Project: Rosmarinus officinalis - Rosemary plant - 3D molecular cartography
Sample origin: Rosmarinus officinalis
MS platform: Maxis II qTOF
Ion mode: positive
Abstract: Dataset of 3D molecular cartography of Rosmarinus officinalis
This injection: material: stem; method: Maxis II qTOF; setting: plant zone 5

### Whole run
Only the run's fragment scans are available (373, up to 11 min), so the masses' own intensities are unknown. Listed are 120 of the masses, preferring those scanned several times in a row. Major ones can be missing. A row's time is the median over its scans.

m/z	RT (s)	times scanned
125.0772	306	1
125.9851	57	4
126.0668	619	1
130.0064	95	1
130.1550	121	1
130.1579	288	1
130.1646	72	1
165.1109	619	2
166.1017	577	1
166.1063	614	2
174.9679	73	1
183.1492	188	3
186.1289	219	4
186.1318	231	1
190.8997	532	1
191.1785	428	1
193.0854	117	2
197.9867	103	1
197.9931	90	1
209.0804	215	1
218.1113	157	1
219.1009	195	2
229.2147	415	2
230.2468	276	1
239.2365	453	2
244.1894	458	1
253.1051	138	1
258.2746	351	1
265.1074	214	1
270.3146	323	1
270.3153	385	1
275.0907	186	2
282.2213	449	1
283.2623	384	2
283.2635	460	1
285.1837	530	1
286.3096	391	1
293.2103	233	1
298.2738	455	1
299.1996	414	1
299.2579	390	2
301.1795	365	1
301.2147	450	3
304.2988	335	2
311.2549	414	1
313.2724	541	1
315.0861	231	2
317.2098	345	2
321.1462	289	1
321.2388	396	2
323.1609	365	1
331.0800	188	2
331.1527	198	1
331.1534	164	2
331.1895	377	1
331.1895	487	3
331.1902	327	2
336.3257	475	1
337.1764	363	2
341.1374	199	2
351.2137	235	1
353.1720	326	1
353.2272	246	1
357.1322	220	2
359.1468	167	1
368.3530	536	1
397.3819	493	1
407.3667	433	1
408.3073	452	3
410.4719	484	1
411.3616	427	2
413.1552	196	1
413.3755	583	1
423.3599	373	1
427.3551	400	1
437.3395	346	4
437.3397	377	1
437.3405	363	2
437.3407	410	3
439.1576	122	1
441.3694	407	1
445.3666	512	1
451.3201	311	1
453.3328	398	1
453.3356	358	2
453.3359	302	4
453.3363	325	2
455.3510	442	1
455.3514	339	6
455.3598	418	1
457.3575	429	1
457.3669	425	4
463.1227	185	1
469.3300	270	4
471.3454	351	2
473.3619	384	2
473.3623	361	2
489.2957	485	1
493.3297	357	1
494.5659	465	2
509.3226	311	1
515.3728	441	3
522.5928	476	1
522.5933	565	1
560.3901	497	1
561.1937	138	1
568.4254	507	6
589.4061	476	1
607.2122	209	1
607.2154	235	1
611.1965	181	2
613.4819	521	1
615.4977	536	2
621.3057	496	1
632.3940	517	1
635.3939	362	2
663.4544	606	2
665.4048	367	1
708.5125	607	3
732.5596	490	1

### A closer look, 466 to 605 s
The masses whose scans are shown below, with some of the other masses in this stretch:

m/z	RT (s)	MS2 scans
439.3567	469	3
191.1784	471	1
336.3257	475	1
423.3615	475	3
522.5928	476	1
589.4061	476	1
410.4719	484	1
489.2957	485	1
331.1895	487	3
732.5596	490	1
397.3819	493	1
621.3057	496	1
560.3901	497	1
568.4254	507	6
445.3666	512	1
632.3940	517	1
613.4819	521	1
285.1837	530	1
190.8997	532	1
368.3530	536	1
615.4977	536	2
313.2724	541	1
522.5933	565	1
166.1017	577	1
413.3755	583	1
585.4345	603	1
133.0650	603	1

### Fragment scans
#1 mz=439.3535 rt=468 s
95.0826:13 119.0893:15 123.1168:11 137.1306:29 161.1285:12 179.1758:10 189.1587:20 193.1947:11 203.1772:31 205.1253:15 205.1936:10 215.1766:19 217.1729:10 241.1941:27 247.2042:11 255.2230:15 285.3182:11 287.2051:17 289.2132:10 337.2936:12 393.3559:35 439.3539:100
Tentative composition C30H47O2+. This scan alone may not settle the call. Much of the strong signal is not assigned to this ion.

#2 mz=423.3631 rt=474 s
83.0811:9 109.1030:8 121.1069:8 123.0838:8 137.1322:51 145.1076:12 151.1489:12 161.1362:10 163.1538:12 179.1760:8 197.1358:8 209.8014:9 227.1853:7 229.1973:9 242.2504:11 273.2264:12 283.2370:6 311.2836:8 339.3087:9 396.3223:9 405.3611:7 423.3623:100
The ion is C30H47O+. This scan alone may not settle the call.

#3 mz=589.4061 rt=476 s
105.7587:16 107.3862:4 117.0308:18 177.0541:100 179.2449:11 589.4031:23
Tentative composition C35H57O7+. This scan alone may not settle the call.
Ranked candidates for C35H56O7 [M+H]+:
  COc1cc(C=CC(=O)OCC2COC(=O)CCCCCCCCCCCCCCCCCCCCCO2)ccc1O, p=0.29
  none of these, p=0.71
Fragment ions:
  177.0541 C10H9O3+
  589.4031 precursor

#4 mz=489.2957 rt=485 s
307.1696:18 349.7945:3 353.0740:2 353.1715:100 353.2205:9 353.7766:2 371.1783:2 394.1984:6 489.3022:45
C30H42NaO4+; most likely C30H42O4 as [M+Na]+. No structure assigned. Another ion of the same compound would help confirm this.
Fragment ions:
  307.1696 C21H23O2+
  489.3022 precursor

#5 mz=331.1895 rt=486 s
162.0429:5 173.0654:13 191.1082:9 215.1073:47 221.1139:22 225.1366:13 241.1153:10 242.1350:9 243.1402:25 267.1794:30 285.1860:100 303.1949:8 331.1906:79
Tentatively Carnosol, CC(C)c1cc2c(c(O)c1O)C13CCCC(C)(C)C1CC2OC3=O or a related isomer (C20H26O4, [M+H]+). Class: Prenol lipids.
Ranked candidates for C20H26O4 [M+H]+:
  Carnosol, CC(C)c1cc2c(c(O)c1O)C13CCCC(C)(C)C1CC2OC3=O, p=0.39
  CC(C)c1cc(O)c2c(c1O)C1CC3C(C)(C)CCCC23C(=O)O1, p=0.09
  CC(C)c1c(O)cc2c(c1O)C1CC3C(C)(C)CCCC23C(=O)O1, p=0.04
  none of these, p=0.48
Fragment ions:
  215.1073 C14H15O2+
  285.1860 C19H25O2+ loss of CH2O2
  303.1949 C19H27O3+ loss of CO
  331.1906 precursor

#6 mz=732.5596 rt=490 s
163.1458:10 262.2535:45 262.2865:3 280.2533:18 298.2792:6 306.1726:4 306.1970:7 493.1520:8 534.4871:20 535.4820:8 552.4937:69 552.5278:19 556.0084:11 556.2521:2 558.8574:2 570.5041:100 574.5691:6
C40H78NO10+; most likely C40H77NO10 as [M+H]+. No structure assigned. Class: Sphingolipids.
Fragment ions:
  262.2535 C18H32N+
  534.4871 C34H64NO3+
  552.4937 C34H66NO4+
  552.5278 C39H68O+•
  570.5041 C34H68NO5+

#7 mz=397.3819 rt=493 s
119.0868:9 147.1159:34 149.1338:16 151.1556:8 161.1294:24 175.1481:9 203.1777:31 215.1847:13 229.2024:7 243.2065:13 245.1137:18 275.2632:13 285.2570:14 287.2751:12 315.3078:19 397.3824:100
Tentative composition C29H49+.

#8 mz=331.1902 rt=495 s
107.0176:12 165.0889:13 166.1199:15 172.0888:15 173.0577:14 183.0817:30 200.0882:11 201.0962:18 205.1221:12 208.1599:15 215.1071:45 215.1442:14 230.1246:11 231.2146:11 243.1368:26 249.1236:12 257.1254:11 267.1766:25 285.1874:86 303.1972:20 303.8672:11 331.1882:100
The ion is C20H27O4+. This scan alone may not settle the call.

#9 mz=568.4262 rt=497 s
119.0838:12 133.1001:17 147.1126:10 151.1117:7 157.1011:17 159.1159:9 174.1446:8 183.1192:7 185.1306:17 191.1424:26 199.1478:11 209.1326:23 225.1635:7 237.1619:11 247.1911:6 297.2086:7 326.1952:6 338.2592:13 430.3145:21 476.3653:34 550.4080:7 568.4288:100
By mass alone: 157.1011 C12H13+.

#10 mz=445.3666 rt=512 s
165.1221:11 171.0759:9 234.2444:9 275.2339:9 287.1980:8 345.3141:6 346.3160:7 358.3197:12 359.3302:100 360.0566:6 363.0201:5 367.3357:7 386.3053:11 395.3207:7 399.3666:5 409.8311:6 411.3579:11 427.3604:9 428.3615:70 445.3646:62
Tentative composition C29H49O3+.
Ranked candidates for C29H48O3 [M+H]+:
  23-methylergosta-7, 22-diene-3beta, 5alpha, 6beta-triol, CC(=CC(C)C1CCC2C3=CC(O)C4(O)CC(O)CCC4(C)C3CCC21C)C(C)C(C)C, p=0.16
  CCC(CCC(C)C1CCC2=C3C(O)C4OC45CC(O)CCC5(C)C3CCC21C)C(C)C, p=0.05
  none of these, p=0.79
Fragment ions:
  287.1980 C19H27O2+
  345.3141 C24H41O+
  358.3197 C25H42O+•
  359.3302 C25H43O+ loss of C4H6O2
  367.3357 C27H43+ loss of C2H6O3
  428.3615 C29H48O2+•
  445.3646 precursor

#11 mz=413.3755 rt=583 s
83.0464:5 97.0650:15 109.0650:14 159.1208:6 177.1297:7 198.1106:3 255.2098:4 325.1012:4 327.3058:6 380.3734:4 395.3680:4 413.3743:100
Tentative composition C29H49O+.
Ranked candidates for C29H48O [M+H]+:
  CC(C)C(C)CCC(C)C1CCC2C3C(C)CC4=CC(=O)CCC4(C)C3CCC12C, p=0.07
  CCC1CC2=CC(=O)CCC2(C)C2CCC3(C)C(C(C)CCCC(C)C)CCC3C12, p=0.07
  CC(C)CCCC(C)C1CCC2C3C(CCC12C)C1(C)CCC(=O)C=C1CC3(C)C, p=0.04
  none of these, p=0.82
Fragment ions:
  97.0650 C6H9O+
  109.0650 C7H9O+
  255.2098 C19H27+
  327.3058 C24H39+ loss of C5H10O
  395.3680 C29H47+ loss of H2O
  413.3743 precursor

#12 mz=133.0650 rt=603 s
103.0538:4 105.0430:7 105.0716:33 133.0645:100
Tentative composition C9H9O+. This spectrum alone may not be enough to confirm it.

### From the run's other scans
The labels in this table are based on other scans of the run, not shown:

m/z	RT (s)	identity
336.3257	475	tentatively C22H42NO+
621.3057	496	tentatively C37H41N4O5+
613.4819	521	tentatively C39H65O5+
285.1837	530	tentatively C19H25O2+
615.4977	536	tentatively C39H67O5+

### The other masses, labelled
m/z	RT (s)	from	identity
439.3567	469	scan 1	tentatively C30H47O2+ (the spectrum may be mixed)
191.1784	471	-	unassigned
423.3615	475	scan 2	probably C30H47O+
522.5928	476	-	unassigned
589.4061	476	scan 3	tentatively C35H57O7+
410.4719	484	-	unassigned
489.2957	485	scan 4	probably C30H42O4 [M+Na]+
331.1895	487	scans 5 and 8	tentatively Carnosol or an isomer, C20H26O4 [M+H]+
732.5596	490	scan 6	probably C40H77NO10 [M+H]+
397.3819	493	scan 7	tentatively C29H49+
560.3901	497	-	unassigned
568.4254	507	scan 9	unassigned
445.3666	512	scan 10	tentatively C29H49O3+
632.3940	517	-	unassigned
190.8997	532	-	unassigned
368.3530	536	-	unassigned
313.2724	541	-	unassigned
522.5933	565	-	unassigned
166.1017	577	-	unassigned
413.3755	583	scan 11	tentatively C29H49O+
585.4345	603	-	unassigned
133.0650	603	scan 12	tentatively C9H9O+